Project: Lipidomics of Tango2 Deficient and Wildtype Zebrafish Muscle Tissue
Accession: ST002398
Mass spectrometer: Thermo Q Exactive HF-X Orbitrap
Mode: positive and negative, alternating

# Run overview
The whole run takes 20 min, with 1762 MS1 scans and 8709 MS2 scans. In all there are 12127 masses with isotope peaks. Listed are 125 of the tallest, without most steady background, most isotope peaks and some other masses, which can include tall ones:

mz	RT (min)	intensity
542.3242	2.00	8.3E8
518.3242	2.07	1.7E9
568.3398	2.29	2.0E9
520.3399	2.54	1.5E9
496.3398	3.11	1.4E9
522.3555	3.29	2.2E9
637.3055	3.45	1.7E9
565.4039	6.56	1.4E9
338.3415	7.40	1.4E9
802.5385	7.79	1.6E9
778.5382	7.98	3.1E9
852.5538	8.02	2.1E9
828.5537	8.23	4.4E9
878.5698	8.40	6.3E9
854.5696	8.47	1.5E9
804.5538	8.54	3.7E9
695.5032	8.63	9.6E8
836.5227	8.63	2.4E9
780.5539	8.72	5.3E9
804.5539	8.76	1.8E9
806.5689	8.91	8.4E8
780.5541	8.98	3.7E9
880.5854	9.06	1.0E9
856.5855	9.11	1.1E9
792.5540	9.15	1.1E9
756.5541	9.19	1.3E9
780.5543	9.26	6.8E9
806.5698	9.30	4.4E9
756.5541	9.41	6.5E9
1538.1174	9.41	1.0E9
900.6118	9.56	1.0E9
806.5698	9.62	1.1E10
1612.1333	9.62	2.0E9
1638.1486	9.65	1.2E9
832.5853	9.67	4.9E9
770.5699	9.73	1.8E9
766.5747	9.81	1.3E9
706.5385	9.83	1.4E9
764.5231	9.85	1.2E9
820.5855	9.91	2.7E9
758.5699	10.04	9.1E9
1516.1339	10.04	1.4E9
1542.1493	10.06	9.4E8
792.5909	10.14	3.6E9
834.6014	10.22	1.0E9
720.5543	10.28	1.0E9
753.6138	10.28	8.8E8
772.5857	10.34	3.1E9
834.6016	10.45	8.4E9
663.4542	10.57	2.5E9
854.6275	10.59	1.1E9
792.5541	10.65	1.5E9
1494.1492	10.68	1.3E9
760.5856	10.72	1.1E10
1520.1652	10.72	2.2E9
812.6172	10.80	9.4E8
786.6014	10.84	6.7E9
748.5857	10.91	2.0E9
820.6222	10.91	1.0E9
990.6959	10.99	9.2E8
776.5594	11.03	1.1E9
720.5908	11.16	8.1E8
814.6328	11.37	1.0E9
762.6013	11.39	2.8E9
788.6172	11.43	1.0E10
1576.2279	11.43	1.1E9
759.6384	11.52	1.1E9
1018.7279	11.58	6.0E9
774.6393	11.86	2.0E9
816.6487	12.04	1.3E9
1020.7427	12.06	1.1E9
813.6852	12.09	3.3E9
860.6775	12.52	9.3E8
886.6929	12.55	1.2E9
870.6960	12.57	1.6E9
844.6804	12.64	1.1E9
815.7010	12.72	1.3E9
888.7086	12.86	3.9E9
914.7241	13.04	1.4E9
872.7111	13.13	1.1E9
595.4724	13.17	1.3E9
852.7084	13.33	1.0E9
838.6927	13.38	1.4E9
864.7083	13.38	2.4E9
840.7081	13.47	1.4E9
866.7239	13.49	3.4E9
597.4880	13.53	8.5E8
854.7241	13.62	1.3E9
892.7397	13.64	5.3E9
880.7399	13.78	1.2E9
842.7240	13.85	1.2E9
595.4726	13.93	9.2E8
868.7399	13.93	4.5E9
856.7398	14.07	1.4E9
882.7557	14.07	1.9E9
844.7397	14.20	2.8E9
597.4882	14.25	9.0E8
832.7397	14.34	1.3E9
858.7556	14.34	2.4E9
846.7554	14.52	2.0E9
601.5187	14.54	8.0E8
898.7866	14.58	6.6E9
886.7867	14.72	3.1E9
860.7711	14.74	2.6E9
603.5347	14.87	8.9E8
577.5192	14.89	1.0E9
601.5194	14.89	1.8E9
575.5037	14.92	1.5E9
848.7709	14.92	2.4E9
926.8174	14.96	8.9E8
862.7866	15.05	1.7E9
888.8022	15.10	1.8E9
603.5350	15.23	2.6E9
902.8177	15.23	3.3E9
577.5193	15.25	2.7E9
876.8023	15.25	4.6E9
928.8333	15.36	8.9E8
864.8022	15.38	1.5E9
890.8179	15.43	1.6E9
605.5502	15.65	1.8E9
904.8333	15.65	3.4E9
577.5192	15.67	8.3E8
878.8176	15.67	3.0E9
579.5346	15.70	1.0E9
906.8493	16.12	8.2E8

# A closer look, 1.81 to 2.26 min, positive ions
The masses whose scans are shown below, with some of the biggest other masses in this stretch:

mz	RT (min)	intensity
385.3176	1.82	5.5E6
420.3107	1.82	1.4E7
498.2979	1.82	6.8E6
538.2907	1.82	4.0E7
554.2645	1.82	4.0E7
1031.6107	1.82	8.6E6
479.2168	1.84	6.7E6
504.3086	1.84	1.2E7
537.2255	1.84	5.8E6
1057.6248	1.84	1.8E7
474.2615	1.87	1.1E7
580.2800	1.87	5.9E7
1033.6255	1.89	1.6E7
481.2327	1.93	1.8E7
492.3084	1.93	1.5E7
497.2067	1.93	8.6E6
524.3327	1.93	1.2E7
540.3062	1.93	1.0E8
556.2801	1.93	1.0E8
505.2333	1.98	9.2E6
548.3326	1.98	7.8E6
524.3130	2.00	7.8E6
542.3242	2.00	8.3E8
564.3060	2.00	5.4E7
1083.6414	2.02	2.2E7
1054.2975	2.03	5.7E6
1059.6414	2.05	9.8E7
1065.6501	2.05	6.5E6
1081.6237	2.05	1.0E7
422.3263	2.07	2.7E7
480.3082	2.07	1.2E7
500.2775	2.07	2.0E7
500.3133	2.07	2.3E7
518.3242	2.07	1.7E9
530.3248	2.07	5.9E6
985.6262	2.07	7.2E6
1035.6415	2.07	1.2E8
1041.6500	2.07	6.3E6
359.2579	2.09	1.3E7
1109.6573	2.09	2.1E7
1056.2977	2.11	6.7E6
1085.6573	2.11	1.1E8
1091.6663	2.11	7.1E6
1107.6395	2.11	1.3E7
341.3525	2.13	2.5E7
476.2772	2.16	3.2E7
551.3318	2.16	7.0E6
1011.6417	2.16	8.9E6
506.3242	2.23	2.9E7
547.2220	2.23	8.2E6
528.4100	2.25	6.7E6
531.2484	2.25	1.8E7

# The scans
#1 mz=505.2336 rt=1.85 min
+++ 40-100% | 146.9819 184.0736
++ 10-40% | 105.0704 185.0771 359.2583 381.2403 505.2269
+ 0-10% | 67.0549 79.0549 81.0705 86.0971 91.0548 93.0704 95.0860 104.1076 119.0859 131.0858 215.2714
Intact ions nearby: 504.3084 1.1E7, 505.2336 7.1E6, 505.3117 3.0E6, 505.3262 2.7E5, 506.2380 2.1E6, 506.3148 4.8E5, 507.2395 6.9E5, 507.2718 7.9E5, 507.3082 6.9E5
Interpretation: Low-mass fragments fit 105.0704 C8H9+, 93.0704 C7H9+, 86.0971 C5H12N+, 67.0549 C5H7+.

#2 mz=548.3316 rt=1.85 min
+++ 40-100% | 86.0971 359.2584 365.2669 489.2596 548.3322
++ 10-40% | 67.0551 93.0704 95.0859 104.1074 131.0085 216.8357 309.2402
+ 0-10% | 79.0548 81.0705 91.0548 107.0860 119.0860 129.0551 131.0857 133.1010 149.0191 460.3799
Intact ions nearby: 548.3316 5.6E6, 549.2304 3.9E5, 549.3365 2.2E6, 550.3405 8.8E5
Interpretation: Neutral losses: C3H9N to 489.2596. Low-mass fragments fit 133.1010 C10H13+, 131.0857 C10H11+, 129.0551 C6H9O3+, 119.0860 C9H11+, 107.0860 C8H11+, 104.1074 C5H14NO+, 95.0859 C7H11+, 93.0704 C7H9+, 91.0548 C7H7+, 86.0971 C5H12N+, 81.0705 C6H9+, 79.0548 C6H7+, 67.0551 C5H7+. Often a marker: 104.1074 (choline); isomers are possible.

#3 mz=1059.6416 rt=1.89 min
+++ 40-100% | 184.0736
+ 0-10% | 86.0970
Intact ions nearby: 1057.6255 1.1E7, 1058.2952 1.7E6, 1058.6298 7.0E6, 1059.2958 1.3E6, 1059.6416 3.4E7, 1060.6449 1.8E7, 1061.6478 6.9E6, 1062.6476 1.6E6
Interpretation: Tentatively the lipid LPC 19:4 (C27H48NO7P, [2M+H]+). Another ion of the same compound would help confirm this.
Fragment ions:
- 86.0970 C5H12N+
- 184.0736 C5H15NO4P+

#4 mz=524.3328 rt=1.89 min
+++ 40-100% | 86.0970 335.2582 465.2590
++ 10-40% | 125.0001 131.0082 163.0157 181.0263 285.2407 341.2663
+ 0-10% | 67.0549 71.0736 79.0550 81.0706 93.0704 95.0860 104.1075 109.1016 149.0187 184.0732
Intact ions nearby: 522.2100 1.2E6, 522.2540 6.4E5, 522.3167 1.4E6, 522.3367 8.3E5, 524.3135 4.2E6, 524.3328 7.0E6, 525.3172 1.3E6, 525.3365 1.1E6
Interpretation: Low-mass fragments fit 104.1075 C5H14NO+, 95.0860 C7H11+, 93.0704 C7H9+, 86.0970 C5H12N+, 81.0706 C6H9+, 67.0549 C5H7+.

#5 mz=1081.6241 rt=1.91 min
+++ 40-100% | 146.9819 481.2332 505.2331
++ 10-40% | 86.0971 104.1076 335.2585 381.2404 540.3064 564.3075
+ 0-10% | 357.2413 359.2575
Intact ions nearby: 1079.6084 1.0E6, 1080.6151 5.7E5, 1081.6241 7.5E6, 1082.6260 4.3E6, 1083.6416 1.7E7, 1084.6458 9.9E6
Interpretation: Elutes with scan 3, and together they fit one molecule, C27H48NO7P, as [2M+H]+ there and [2M+Na]+ here. Tentatively the lipid LPC 19:4 (C27H48NO7P, [2M+Na]+). Another ion of the same compound would help confirm this.
Fragment ions:
- 86.0971 C5H12N+
- 104.1076 C5H14NO+
- 146.9819 C2H5NaO4P+
- 359.2575 C21H36NaO3+

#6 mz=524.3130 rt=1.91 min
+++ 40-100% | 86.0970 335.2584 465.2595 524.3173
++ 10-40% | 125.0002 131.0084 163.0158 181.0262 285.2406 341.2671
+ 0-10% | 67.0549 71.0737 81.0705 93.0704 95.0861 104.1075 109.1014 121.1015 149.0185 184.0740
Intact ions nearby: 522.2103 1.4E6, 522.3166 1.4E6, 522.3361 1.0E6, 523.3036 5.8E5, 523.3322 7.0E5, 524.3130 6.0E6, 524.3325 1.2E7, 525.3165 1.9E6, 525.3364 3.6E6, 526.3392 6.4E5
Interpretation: Low-mass fragments fit 109.1014 C8H13+, 104.1075 C5H14NO+, 95.0861 C7H11+, 93.0704 C7H9+, 86.0970 C5H12N+, 81.0705 C6H9+, 67.0549 C5H7+. The spectrum may be mixed.

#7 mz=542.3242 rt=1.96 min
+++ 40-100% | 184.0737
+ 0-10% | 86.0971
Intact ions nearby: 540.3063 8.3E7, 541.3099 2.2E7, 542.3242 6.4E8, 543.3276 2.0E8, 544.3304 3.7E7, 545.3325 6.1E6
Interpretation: Lipid: LPC 20:5 (C28H48NO7P, [M+H]+).
Fragment ions:
- 86.0971 C5H12N+
- 184.0737 C5H15NO4P+

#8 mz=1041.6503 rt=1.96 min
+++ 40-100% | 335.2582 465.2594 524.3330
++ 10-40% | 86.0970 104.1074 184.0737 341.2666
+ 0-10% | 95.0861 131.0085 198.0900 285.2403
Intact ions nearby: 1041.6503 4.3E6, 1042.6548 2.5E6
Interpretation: Low-mass fragments fit 104.1074 C5H14NO+, 86.0970 C5H12N+. Often a marker: 104.1074 (choline); isomers are possible.

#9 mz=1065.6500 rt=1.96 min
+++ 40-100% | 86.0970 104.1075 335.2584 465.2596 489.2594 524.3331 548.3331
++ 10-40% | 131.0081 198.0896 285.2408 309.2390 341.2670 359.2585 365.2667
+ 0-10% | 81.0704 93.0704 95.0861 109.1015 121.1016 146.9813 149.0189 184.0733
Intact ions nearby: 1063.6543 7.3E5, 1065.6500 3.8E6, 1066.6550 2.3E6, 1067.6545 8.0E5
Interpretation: Low-mass fragments fit 104.1075 C5H14NO+, 95.0861 C7H11+, 93.0704 C7H9+, 86.0970 C5H12N+, 81.0704 C6H9+. Often a marker: 104.1075 (choline); isomers are possible.

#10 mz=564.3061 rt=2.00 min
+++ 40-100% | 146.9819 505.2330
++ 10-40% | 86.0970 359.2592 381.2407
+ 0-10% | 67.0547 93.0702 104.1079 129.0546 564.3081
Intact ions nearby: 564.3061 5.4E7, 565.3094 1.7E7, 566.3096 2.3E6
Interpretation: Comes out with scan 7, and together they fit one molecule, C28H48NO7P, as [M+H]+ there and [M+Na]+ here. Likely the lipid LPC 20:5 (C28H48NO7P, [M+Na]+).
Fragment ions:
- 67.0547 C5H7+
- 86.0970 C5H12N+
- 93.0702 C7H9+
- 104.1079 C5H14NO+
- 129.0546 C6H9O3+
- 146.9819 C2H5NaO4P+
- 359.2592 C23H35O3+
- 505.2330 C25H39NaO7P+ loss of C3H9N
- 564.3081 precursor

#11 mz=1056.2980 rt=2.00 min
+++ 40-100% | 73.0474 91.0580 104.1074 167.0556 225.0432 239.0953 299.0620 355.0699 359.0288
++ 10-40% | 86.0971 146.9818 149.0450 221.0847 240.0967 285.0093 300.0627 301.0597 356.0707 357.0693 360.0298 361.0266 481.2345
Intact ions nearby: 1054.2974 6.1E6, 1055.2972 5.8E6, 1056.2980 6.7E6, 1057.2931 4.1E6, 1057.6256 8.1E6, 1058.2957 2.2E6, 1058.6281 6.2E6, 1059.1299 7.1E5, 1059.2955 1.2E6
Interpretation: Low-mass fragments fit 104.1074 C5H14NO+, 86.0971 C5H12N+. Often a marker: 104.1074 (choline); isomers are possible.

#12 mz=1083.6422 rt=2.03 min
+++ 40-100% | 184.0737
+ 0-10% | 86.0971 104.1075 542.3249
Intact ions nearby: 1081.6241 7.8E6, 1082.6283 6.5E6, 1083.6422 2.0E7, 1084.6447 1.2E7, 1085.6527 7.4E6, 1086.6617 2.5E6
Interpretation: Elutes with scan 7, and together they fit one molecule, C28H48NO7P, as [M+H]+ there and [2M+H]+ here. The ion is then C56H97N2O14P2+.
Fragment ions:
- 86.0971 C5H12N+
- 104.1075 C5H14NO+
- 184.0737 C5H15NO4P+

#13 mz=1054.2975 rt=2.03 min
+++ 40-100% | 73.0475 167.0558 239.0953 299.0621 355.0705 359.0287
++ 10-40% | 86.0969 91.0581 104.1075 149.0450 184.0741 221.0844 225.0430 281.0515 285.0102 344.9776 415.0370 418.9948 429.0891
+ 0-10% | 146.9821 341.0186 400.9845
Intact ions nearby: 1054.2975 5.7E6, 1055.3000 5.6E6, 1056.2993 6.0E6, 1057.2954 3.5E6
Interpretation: Low-mass fragments fit 104.1075 C5H14NO+, 86.0969 C5H12N+. Often a marker: 104.1075 (choline); isomers are possible.

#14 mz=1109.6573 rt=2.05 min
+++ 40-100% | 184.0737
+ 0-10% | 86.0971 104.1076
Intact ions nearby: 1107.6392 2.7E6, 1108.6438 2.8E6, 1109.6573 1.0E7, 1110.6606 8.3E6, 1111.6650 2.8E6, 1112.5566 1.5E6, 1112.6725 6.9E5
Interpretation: Tentatively the lipid LPC 20:4 (C28H50NO7P, [2M+Na]+). Another ion of the same compound would help confirm this.
Fragment ions:
- 86.0971 C5H12N+
- 104.1076 C5H14NO+

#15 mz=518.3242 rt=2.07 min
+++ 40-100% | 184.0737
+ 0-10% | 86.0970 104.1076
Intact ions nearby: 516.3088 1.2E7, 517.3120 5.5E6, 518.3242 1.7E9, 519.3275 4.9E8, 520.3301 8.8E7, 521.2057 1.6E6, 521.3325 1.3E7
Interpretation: LPC 18:3, C26H48NO7P, [M+H]+; lysophosphatidylcholine by its class-specific fragments.
Fragment ions:
- 86.0970 C5H12N+
- 104.1076 C5H14NO+
- 184.0737 C5H15NO4P+

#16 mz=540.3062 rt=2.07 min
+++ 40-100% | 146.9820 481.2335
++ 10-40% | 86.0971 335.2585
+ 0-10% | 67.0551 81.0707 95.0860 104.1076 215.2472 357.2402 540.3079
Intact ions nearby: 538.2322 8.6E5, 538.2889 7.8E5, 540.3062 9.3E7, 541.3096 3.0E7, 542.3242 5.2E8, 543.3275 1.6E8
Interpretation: Tentatively the lipid LPC 18:3 (C26H48NO7P, [M+Na]+).
Fragment ions:
- 67.0551 C5H7+
- 81.0707 C6H9+
- 86.0971 C5H12N+
- 95.0860 C7H11+
- 104.1076 C5H14NO+
- 146.9820 C2H5NaO4P+
- 335.2585 C21H35O3+
- 481.2335 C23H39NaO7P+ loss of C3H9N
- 540.3079 precursor

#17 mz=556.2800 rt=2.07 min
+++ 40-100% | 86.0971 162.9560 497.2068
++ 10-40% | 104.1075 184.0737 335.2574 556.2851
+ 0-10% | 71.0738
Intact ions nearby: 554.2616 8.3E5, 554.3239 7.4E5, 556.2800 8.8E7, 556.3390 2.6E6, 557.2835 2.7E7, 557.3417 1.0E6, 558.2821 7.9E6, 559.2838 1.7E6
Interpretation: Elutes with scan 16, and together they fit one molecule, C26H48NO7P, as [M+Na]+ there and [M+K]+ here. Likely the lipid LPC 18:3 (C26H48NO7P, [M+K]+). Another ion of the same compound would help confirm this.
Fragment ions:
- 86.0971 C5H12N+
- 104.1075 C5H14NO+
- 162.9560 C2H5KO4P+
- 497.2068 C23H39KO7P+ loss of C3H9N
- 556.2851 precursor

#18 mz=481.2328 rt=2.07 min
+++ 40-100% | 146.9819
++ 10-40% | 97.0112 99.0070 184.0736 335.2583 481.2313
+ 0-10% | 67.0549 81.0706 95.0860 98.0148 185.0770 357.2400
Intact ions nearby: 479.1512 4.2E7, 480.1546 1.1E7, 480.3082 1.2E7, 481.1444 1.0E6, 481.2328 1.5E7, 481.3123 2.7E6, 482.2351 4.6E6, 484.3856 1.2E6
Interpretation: Elutes with scan 16, which has this ion among its fragments, so it may be a piece broken off in the ion source. From this scan alone: Low-mass fragments fit 95.0860 C7H11+, 81.0706 C6H9+, 67.0549 C5H7+.

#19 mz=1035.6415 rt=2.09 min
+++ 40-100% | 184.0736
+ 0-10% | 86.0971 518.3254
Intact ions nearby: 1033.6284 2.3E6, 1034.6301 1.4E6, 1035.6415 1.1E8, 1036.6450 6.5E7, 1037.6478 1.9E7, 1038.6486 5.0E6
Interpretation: Appears at about the same time as scan 15, and the two masses fit one molecule, C26H48NO7P, as [M+H]+ there and [2M+H]+ here. Likely the lipid LPC 18:3 (C26H48NO7P, [2M+H]+). Another ion of the same compound would help confirm this.
Fragment ions:
- 86.0971 C5H12N+
- 184.0736 C5H15NO4P+
- 518.3254 C26H49NO7P+

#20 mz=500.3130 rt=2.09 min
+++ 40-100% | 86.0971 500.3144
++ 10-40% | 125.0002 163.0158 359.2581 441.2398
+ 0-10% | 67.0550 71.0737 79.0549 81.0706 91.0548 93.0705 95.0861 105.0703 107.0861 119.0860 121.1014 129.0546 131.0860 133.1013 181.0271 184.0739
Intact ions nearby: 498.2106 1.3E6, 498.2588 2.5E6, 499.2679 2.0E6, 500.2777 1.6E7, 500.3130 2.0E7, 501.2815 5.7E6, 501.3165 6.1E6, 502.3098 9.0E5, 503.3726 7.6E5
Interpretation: Tentatively the lipid LPC 18:3 (C26H48NO7P, [M+H-H2O]+).
Fragment ions:
- 67.0550 C5H7+
- 79.0549 C6H7+
- 81.0706 C6H9+
- 86.0971 C5H12N+
- 91.0548 C7H7+
- 93.0705 C7H9+
- 95.0861 C7H11+
- 105.0703 C8H9+
- 107.0861 C8H11+
- 119.0860 C9H11+
- 121.1014 C9H13+
- 125.0002 C2H6O4P+
- 129.0546 C6H9O3+
- 131.0860 C10H11+
- 133.1013 C10H13+
- 163.0158 C5H8O4P+
- 181.0271 C5H10O5P+
- 184.0739 C5H15NO4P+
- 359.2581 C23H35O3+
- 500.3144 precursor

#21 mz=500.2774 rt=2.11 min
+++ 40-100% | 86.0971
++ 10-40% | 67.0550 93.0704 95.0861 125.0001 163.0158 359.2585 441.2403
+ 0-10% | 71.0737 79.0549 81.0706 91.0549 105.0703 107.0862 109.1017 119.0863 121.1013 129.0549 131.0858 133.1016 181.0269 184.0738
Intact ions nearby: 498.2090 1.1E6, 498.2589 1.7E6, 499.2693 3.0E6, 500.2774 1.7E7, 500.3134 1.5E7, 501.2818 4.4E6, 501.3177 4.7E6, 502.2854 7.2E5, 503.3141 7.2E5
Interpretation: Best ion formula, uncertain: C25H43NO7P+.
Fragment ions:
- 67.0550 C5H7+
- 79.0549 C6H7+
- 81.0706 C6H9+
- 86.0971 C5H12N+
- 91.0549 C7H7+
- 93.0704 C7H9+
- 95.0861 C7H11+
- 105.0703 C8H9+
- 107.0862 C8H11+
- 109.1017 C8H13+
- 119.0863 C9H11+
- 121.1013 C9H13+
- 125.0001 C2H6O4P+
- 129.0549 C6H9O3+
- 131.0858 C10H11+
- 133.1016 C10H13+
- 163.0158 C5H8O4P+
- 181.0269 C5H10O5P+
- 184.0738 C5H15NO4P+
- 359.2585 C23H35O3+
- 441.2403 C23H38O6P+ loss of C2H5NO

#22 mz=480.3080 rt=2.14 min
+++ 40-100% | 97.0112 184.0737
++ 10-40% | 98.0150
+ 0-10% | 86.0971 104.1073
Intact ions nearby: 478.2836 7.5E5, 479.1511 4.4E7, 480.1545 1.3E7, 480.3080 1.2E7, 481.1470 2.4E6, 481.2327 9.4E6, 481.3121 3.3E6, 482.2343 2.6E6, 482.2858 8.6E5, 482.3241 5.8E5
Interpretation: Best ion formula, uncertain: C23H47NO7P+. Much of the strong signal is not assigned to this ion. The spectrum may be mixed.

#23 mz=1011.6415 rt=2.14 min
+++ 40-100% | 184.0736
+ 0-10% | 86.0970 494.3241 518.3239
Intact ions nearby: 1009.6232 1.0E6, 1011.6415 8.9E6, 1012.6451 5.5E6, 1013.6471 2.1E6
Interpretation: Tentatively the lipid LPC 17:2 (C25H48NO7P, [2M+H]+). Another ion of the same compound would help confirm this.
Fragment ions:
- 86.0970 C5H12N+
- 184.0736 C5H15NO4P+

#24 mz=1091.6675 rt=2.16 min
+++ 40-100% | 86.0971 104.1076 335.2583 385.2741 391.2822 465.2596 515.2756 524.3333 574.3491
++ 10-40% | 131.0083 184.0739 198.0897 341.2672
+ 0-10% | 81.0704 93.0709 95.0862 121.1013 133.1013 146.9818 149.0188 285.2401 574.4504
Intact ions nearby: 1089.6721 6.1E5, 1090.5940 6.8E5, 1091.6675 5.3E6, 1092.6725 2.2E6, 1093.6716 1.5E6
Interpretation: Low-mass fragments fit 104.1076 C5H14NO+, 95.0862 C7H11+, 93.0709 C7H9+, 86.0971 C5H12N+, 81.0704 C6H9+. Often a marker: 104.1076 (choline); isomers are possible.

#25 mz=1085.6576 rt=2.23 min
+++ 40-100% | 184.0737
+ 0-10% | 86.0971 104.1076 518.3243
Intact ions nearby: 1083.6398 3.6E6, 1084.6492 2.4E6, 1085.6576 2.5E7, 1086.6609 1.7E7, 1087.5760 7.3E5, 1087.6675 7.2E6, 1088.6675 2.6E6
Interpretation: Low-mass fragments fit 104.1076 C5H14NO+, 86.0971 C5H12N+.

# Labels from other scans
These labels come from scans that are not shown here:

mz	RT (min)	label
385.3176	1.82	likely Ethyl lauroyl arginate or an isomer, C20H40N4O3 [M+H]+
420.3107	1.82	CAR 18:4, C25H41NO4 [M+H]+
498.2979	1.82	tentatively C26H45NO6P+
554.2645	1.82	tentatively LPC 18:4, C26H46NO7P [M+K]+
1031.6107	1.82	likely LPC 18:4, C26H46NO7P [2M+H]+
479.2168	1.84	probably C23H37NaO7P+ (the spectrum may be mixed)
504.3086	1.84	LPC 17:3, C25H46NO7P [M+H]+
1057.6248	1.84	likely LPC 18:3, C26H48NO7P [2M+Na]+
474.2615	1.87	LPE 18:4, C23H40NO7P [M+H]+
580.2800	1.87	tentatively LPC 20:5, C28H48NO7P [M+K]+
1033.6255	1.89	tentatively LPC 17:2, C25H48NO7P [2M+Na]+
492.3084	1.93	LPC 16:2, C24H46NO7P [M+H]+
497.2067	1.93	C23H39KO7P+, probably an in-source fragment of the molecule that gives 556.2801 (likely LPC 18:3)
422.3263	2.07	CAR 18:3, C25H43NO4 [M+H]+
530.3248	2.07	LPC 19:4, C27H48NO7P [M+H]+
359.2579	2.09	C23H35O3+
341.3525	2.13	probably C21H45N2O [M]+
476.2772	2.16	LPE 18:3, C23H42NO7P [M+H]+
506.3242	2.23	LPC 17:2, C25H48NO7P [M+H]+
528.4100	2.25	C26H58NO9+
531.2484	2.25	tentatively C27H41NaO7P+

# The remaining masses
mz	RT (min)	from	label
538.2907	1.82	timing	probably [M+Na]+ of the molecule that gives 554.2645 (tentatively LPC 18:4)
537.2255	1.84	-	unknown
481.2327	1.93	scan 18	unknown
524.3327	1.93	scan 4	unknown
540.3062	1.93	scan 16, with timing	probably [M+Na]+ of the molecule that gives 556.2801 (likely LPC 18:3)
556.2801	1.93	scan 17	likely LPC 18:3, C26H48NO7P [M+K]+
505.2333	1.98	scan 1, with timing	probably an in-source fragment of the molecule that gives 1081.6237 (tentatively LPC 19:4)
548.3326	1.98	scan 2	unknown
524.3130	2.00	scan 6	unknown
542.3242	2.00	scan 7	LPC 20:5, C28H48NO7P [M+H]+
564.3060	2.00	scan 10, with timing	probably [M+Na]+ of the molecule that gives 542.3242 (LPC 20:5)
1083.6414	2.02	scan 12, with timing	probably [2M+H]+ of the molecule that gives 542.3242 (LPC 20:5)
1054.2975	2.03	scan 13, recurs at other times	unknown (perhaps background, or a peak's tail)
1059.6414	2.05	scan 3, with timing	probably [2M+H]+ of the molecule that gives 530.3248 (LPC 19:4)
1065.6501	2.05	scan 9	unknown
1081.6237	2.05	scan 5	tentatively LPC 19:4, C27H48NO7P [2M+Na]+
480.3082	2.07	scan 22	tentatively C23H47NO7P+ (the spectrum may be mixed)
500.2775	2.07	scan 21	tentatively C25H43NO7P+
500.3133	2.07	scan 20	tentatively LPC 18:3, C26H48NO7P [M+H-H2O]+
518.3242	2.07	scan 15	LPC 18:3, C26H48NO7P [M+H]+
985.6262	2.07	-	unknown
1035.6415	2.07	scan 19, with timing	probably [2M+H]+ of the molecule that gives 518.3242 (LPC 18:3)
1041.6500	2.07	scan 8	unknown
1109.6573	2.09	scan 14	tentatively LPC 20:4, C28H50NO7P [2M+Na]+
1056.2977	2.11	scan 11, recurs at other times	unknown (perhaps background, or a peak's tail)
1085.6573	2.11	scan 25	unknown
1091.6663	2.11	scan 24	unknown
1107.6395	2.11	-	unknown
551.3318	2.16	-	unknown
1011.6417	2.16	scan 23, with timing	probably [2M+H]+ of the molecule that gives 506.3242 (LPC 17:2)
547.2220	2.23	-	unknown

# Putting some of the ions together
- At 1.82 min, 2 masses probably come from one molecule, tentatively LPC 18:4 (C26H46NO7P): 554.2645 [M+K]+ and 538.2907 [M+Na]+.
- At 1.93 min, 3 masses probably come from one molecule, likely LPC 18:3 (C26H48NO7P): 556.2801 [M+K]+, 540.3062 [M+Na]+ and 497.2067 fragment.
- At 2.00 min, 3 masses probably come from one molecule, LPC 20:5 (C28H48NO7P): 542.3242 [M+H]+, 564.3060 [M+Na]+ and 1083.6414 [2M+H]+.
- At 2.05 min, 2 masses probably come from one molecule, tentatively LPC 19:4 (C27H48NO7P): 1081.6237 [2M+Na]+ and 505.2333 fragment.
- At 2.07 min, 2 masses probably come from one molecule, LPC 18:3 (C26H48NO7P): 518.3242 [M+H]+ and 1035.6415 [2M+H]+.
- At 2.07 min, 2 masses probably come from one molecule, LPC 19:4 (C27H48NO7P): 530.3248 [M+H]+ and 1059.6414 [2M+H]+.
- At 2.23 min, 2 masses probably come from one molecule, LPC 17:2 (C25H48NO7P): 506.3242 [M+H]+ and 1011.6417 [2M+H]+.